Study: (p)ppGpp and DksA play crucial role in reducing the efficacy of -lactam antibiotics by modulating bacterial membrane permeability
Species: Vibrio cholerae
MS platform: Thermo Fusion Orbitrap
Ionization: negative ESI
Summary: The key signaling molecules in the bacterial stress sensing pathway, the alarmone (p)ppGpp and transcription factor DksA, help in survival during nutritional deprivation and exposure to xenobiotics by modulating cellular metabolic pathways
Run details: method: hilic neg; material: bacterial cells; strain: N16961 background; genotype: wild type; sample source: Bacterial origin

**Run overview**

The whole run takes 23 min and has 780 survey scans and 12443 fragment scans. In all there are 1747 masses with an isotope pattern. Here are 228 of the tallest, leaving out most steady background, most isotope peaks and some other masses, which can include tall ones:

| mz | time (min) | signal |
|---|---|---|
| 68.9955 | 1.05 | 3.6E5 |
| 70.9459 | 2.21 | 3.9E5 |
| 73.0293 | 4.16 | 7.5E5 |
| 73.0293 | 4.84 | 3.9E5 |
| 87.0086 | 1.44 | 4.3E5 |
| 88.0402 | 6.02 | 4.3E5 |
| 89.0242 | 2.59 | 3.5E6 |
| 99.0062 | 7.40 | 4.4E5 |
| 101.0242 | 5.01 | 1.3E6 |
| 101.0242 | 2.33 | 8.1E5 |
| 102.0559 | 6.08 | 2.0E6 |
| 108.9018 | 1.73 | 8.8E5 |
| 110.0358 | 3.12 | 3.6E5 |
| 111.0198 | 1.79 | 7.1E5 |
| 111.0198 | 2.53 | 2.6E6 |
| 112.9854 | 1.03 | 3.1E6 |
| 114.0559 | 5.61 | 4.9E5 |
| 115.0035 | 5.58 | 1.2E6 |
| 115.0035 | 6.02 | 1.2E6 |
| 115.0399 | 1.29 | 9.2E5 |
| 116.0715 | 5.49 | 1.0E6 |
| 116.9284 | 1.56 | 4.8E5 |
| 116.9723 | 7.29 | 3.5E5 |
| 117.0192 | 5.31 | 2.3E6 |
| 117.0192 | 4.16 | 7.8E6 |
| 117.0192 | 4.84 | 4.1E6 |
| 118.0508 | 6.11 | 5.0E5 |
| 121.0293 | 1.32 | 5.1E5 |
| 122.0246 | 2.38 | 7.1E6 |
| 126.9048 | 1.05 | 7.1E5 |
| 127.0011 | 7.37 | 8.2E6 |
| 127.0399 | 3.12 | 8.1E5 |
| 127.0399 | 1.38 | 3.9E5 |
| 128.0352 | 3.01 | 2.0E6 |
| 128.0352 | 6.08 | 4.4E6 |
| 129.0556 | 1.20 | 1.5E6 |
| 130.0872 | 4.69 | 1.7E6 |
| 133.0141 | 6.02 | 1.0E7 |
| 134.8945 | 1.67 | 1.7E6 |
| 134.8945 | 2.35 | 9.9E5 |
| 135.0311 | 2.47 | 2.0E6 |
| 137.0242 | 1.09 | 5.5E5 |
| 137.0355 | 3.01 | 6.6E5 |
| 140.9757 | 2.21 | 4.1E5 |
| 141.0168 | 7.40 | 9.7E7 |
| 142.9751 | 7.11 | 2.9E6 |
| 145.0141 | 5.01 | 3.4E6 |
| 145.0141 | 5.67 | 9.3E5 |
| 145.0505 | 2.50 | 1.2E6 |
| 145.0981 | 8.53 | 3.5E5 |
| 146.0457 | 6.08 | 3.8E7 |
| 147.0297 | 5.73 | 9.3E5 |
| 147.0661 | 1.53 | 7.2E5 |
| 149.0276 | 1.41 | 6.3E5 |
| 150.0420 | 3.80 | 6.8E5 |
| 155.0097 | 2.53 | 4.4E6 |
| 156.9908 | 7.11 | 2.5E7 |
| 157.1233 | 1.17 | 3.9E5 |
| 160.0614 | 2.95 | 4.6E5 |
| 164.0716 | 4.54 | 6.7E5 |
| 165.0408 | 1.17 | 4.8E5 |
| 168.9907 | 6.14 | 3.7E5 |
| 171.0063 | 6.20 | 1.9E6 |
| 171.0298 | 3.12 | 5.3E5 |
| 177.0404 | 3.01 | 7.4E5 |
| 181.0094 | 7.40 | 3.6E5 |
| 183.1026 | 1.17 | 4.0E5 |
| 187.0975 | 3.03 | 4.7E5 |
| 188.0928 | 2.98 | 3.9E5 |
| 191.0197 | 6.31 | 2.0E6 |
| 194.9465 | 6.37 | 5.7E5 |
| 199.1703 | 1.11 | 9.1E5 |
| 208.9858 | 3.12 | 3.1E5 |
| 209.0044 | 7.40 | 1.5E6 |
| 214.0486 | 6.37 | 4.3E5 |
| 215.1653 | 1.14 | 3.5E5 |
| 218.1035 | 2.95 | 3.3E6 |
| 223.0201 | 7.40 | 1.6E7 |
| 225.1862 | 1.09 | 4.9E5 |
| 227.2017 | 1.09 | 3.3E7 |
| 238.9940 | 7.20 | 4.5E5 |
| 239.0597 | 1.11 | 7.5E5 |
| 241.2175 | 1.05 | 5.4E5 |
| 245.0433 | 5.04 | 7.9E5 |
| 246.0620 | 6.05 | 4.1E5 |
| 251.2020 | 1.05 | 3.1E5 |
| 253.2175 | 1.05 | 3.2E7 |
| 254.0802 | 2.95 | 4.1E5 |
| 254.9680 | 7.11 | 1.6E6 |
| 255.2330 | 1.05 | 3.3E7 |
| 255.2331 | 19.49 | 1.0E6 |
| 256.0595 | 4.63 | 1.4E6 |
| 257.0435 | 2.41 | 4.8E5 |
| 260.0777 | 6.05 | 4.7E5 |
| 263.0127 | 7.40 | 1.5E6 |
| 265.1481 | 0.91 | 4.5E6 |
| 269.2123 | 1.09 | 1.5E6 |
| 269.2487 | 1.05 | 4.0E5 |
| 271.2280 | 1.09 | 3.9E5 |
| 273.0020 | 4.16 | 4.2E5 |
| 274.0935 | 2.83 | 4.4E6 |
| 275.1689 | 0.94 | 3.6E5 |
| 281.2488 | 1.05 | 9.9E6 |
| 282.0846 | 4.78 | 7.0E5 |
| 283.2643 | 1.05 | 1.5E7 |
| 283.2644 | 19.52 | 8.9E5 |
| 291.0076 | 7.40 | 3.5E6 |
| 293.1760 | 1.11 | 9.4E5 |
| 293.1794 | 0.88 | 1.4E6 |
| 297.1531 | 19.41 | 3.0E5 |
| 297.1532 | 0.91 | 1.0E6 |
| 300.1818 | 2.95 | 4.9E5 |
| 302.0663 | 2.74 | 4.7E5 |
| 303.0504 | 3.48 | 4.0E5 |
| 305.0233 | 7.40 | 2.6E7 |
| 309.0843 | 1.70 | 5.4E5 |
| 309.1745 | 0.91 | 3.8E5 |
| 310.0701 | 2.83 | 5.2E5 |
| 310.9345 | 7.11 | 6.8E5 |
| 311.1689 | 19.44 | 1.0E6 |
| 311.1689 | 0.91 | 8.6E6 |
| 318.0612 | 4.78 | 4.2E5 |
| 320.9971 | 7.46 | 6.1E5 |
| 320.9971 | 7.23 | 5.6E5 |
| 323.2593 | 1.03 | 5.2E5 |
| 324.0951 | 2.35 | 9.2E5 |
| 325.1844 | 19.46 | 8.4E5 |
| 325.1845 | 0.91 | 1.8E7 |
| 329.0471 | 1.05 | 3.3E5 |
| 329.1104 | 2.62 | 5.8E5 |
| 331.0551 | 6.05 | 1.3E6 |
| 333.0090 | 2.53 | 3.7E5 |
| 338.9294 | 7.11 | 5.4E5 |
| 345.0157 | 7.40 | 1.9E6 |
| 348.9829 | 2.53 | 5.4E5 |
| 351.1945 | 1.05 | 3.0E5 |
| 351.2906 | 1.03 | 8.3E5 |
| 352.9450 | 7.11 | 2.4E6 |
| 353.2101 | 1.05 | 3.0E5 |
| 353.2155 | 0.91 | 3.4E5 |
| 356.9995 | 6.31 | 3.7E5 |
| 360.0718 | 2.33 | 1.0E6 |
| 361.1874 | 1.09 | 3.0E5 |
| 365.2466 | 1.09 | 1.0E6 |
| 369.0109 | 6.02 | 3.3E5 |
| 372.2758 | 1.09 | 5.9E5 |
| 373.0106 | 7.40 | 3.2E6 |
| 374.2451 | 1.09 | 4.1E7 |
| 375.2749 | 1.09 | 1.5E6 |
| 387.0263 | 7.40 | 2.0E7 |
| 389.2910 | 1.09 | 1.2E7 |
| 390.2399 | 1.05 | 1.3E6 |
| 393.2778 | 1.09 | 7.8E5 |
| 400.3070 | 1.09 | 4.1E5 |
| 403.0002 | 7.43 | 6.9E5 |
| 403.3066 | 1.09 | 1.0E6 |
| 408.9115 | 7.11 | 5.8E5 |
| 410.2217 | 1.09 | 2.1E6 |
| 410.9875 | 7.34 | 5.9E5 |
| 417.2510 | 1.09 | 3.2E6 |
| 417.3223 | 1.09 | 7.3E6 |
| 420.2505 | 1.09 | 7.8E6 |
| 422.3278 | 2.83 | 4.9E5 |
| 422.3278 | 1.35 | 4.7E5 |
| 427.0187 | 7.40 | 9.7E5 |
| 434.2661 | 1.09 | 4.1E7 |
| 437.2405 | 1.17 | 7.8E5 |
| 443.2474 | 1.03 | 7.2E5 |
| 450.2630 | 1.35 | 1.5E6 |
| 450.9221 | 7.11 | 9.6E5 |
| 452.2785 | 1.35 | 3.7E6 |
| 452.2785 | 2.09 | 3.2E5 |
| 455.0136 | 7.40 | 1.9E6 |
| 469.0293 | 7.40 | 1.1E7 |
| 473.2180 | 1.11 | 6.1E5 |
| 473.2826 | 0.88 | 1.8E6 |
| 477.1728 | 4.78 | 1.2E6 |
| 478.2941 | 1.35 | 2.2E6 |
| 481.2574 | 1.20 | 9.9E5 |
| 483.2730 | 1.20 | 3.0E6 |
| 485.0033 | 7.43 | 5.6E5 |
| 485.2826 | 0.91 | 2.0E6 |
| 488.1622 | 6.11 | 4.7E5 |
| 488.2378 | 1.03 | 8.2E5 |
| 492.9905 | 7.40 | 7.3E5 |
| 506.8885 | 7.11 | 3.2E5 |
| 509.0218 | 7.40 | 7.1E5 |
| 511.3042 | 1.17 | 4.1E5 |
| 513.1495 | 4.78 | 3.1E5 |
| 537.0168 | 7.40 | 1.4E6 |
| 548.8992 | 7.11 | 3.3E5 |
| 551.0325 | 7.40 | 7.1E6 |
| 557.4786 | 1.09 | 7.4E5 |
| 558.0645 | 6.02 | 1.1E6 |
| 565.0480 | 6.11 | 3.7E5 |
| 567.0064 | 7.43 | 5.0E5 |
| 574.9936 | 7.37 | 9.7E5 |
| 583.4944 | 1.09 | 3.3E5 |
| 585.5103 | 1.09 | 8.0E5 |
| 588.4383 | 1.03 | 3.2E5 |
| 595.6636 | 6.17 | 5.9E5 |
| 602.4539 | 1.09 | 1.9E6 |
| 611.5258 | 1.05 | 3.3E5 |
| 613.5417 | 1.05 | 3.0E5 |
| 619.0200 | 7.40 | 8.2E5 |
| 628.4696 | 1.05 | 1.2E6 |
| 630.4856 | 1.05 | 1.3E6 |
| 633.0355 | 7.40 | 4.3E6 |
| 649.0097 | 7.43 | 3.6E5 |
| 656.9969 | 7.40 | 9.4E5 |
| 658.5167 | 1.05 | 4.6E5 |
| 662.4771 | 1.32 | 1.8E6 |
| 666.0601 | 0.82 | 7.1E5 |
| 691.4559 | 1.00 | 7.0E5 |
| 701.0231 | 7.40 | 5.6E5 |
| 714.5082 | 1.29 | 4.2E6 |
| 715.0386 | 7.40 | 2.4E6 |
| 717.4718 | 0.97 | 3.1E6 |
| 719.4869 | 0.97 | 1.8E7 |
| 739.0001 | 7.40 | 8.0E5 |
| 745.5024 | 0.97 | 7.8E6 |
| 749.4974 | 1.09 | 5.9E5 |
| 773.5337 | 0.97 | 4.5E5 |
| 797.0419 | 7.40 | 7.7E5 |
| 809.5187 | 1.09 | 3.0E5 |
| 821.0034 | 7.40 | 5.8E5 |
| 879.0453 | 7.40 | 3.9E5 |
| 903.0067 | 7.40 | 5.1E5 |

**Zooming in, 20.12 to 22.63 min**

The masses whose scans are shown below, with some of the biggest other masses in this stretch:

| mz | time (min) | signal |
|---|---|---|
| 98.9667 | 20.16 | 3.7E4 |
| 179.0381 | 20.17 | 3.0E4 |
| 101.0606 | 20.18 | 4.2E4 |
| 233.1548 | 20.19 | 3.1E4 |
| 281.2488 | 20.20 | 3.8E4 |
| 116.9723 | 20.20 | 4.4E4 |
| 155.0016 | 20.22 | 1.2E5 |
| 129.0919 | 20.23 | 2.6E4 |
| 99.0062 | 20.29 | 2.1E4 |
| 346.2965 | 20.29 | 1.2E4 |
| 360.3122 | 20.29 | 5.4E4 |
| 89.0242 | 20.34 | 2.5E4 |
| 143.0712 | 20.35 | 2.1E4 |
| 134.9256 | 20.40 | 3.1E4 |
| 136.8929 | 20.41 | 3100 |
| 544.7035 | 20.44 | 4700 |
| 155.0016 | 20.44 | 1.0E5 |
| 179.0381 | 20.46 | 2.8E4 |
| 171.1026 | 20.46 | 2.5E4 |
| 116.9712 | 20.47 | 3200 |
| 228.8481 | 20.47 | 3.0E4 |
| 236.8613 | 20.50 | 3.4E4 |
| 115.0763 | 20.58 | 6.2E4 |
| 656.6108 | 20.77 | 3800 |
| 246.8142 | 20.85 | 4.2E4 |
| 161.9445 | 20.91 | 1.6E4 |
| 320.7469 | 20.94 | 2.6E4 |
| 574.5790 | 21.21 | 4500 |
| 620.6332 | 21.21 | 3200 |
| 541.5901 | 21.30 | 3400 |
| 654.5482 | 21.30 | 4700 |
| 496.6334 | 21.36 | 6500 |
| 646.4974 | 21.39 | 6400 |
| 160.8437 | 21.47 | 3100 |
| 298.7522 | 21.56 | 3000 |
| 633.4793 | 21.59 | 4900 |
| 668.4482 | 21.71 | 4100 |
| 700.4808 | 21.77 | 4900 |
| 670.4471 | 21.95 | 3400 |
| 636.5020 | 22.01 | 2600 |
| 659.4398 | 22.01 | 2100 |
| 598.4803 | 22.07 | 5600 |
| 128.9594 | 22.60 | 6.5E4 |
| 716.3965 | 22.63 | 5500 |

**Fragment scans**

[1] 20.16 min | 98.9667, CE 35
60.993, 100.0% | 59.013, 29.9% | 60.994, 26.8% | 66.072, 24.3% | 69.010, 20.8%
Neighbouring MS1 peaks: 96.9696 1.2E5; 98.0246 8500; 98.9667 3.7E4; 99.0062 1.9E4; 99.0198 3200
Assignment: No annotation.

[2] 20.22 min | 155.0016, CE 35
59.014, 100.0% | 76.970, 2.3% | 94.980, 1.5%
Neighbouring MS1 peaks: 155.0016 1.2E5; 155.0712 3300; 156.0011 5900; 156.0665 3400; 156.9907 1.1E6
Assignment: Tentative composition C3H7O5S-. The call may need more than this one scan. (p = 0.78).
Assigned peaks: 59.014: C2H3O2- (loss of CH4O3S)
Possible structures for C3H8O5S [M-H]- (probability): 0.45 LLQ, O=S(=O)(O)CC(O)CO; 0.03 2,2-dihydroxypropane-1-sulfonic acid, CC(O)(O)CS(=O)(=O)O; 0.52 other

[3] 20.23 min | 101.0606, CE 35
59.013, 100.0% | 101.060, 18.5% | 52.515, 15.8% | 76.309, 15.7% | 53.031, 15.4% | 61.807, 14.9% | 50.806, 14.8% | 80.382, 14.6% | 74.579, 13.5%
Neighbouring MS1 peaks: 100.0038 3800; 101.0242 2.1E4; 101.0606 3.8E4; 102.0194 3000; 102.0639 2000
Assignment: Composition C5H9O2-; not identified further. A better scan would help confirm this.

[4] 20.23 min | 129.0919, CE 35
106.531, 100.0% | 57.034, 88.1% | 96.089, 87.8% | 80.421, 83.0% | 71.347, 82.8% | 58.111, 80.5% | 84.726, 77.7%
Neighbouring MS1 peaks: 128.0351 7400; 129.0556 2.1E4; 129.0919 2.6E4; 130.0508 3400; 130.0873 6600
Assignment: Tentative composition C7H13O2-. A better scan would help confirm this. Much of the strong signal is not assigned to this ion. The spectrum may be mixed.

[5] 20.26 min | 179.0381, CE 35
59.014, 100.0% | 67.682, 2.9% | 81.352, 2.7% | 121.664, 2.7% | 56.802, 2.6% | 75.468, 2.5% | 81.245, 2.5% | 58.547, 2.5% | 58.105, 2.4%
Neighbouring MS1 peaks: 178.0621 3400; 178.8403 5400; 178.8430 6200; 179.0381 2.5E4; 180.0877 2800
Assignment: Ion C6H11O4S-, likely [M-H]- of C6H12O4S; structure open. A better scan would help confirm this. (p = 0.84).
Assigned peaks: 59.014: C2H3O2- (loss of C4H8O2S)

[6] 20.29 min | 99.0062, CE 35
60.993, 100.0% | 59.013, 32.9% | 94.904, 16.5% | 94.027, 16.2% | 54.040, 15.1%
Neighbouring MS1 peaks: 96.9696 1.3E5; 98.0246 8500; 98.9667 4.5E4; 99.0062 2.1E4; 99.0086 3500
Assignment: Likely salt cluster ion: C2H4O3Na-. A better scan would help confirm this. (p = 0.95) The spectrum may be mixed.

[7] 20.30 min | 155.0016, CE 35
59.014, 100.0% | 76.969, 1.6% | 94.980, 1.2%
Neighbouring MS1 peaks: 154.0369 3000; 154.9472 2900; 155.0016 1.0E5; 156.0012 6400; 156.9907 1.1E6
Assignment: Tentative composition C3H7O5S-. The call may need more than this one scan. (p = 0.78).
Assigned peaks: 59.014: C2H3O2- (loss of CH4O3S)
Possible structures for C3H8O5S [M-H]- (probability): 0.45 LLQ, O=S(=O)(O)CC(O)CO; 0.03 2,2-dihydroxypropane-1-sulfonic acid, CC(O)(O)CS(=O)(=O)O; 0.52 other

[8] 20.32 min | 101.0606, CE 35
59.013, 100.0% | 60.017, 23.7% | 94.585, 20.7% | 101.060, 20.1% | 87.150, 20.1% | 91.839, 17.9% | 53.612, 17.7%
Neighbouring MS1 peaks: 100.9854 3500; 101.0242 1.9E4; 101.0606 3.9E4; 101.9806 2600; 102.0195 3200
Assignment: Ion C5H9O2-, likely [M-H]- of C5H10O2; structure open.

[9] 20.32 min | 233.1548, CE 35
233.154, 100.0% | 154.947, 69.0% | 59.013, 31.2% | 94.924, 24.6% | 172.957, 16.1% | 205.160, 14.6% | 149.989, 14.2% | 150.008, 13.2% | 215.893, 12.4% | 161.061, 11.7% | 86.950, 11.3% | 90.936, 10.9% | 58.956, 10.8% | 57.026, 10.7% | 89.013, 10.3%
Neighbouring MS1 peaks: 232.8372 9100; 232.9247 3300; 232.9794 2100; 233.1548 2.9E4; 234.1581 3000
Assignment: Tentative composition C15H21O2-. A better scan would help confirm this. Much of the strong signal is not assigned to this ion.

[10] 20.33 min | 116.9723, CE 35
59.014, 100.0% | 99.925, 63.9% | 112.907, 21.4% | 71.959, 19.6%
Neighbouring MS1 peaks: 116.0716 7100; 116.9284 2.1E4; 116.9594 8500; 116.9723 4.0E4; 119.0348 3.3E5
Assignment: Likely inorganic or metal-containing ion. (p = 0.65) The spectrum may be mixed.

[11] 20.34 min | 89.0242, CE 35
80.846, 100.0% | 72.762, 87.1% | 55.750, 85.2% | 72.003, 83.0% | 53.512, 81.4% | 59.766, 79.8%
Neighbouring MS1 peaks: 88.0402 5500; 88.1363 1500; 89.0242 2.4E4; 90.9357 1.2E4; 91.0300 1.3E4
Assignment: Composition C3H5O3-; not identified further. May be an in-source fragment. Much of the strong signal is not assigned to this ion.

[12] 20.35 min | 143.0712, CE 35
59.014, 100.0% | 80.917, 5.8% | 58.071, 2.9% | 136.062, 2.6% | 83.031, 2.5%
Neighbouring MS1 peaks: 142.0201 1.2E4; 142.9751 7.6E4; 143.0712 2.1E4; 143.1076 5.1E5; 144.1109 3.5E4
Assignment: Ion C7H11O3-, likely [M-H]- of C7H12O3; structure open. (p = 0.84) The spectrum may be mixed.
Assigned peaks: 59.014: C2H3O2- (loss of C5H8O)

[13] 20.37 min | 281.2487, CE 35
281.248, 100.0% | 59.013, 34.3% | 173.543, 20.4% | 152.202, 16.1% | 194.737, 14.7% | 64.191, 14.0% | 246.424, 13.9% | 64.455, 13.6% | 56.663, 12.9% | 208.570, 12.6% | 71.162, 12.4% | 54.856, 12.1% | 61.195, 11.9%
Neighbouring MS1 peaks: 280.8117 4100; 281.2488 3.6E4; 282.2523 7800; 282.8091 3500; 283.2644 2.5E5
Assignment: Tentative composition C18H33O2-. A better scan would help confirm this. Much of the strong signal is not assigned to this ion.

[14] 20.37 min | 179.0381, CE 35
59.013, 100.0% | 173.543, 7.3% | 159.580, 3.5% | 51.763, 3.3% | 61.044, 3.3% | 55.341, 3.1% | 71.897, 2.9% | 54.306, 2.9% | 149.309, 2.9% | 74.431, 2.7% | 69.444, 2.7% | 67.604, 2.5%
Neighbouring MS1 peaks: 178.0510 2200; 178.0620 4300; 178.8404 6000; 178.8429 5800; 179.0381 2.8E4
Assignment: Ion C6H11O4S-, likely [M-H]- of C6H12O4S; structure open. A better scan would help confirm this. (p = 0.84).
Assigned peaks: 59.013: C2H3O2- (loss of C4H8O2S)

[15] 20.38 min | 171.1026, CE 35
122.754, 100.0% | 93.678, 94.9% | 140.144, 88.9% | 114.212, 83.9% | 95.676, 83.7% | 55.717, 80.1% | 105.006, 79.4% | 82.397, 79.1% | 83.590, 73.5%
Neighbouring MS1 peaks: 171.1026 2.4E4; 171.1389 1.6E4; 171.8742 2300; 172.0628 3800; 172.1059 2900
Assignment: Tentative composition C9H15O3-. A better scan would help confirm this. Much of the strong signal is not assigned to this ion.

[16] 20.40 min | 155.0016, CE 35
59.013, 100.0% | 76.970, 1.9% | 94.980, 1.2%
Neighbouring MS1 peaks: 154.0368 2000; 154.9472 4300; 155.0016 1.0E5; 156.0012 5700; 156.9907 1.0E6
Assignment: Tentative composition C3H7O5S-. The call may need more than this one scan. (p = 0.79).
Assigned peaks: 59.013: C2H3O2- (loss of CH4O3S)
Possible structures for C3H8O5S [M-H]- (probability): 0.45 LLQ, O=S(=O)(O)CC(O)CO; 0.03 2,2-dihydroxypropane-1-sulfonic acid, CC(O)(O)CS(=O)(=O)O; 0.52 other

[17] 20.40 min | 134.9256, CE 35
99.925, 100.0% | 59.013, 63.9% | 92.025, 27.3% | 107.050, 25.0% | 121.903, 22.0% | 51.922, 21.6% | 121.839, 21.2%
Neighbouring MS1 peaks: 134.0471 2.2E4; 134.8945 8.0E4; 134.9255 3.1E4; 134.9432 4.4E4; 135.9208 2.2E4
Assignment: Unassigned. The spectrum may be mixed.

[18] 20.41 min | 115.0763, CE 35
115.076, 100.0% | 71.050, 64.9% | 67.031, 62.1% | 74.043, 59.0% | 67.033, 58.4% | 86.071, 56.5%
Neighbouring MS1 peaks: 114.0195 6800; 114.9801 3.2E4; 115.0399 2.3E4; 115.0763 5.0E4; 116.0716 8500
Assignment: Tentative composition C6H11O2-. A better scan would help confirm this. Much of the strong signal is not assigned to this ion. The spectrum may be mixed.

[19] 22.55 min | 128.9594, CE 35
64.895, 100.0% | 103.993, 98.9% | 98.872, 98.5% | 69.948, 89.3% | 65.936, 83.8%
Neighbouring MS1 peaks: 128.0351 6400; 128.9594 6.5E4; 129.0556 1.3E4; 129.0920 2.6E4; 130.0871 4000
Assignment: Likely inorganic or metal-containing ion. (p = 0.65)

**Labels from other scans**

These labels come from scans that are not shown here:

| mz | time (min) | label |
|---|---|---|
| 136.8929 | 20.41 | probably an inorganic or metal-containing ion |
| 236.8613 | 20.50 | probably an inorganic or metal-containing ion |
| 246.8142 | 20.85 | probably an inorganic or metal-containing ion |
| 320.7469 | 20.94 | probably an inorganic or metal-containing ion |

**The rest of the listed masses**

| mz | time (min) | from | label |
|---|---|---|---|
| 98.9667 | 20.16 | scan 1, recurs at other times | unknown (perhaps background, or a peak's tail) |
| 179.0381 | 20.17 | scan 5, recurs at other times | probably C6H12O4S [M-H]- (perhaps background, or a peak's tail) |
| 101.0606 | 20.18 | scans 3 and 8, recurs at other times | probably C5H10O2 [M-H]- (perhaps background, or a peak's tail) |
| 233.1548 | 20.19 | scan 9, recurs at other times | tentatively C15H21O2- (the spectrum may be mixed) (perhaps background, or a peak's tail) |
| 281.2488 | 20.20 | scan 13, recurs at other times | tentatively C18H33O2- (the spectrum may be mixed) (perhaps background, or a peak's tail) |
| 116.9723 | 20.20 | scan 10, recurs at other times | probably an inorganic or metal-containing ion (perhaps background, or a peak's tail) |
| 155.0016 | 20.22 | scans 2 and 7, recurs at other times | tentatively C3H7O5S- (perhaps background, or a peak's tail) |
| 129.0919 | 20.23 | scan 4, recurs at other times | tentatively C7H13O2- (the spectrum may be mixed) (perhaps background, or a peak's tail) |
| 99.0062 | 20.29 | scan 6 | probably a salt cluster ion |
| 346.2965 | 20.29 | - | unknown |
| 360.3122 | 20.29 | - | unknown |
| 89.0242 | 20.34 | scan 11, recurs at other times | probably C3H5O3- (the spectrum may be mixed) (perhaps background, or a peak's tail) |
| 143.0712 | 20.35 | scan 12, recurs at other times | probably C7H12O3 [M-H]- (the spectrum may be mixed) (perhaps background, or a peak's tail) |
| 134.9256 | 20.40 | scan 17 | unknown |
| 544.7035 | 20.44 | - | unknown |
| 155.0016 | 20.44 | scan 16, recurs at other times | tentatively C3H7O5S- (perhaps background, or a peak's tail) |
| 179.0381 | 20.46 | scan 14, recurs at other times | probably C6H12O4S [M-H]- (perhaps background, or a peak's tail) |
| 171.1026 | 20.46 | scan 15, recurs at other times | tentatively C9H15O3- (the spectrum may be mixed) (perhaps background, or a peak's tail) |
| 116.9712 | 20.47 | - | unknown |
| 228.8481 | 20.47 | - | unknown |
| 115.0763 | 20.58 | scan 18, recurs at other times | tentatively C6H11O2- (the spectrum may be mixed) (perhaps background, or a peak's tail) |
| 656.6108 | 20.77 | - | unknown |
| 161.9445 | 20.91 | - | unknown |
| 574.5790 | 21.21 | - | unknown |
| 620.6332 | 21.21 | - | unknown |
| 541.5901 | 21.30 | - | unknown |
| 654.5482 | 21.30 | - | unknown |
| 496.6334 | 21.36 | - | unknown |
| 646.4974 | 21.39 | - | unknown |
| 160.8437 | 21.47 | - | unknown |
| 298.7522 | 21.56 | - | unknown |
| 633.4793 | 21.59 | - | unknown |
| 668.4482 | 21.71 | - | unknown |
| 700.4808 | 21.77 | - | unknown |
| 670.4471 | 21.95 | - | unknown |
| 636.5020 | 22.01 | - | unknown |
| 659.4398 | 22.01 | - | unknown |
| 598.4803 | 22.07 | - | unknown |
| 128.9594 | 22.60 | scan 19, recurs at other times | probably an inorganic or metal-containing ion (perhaps background, or a peak's tail) |
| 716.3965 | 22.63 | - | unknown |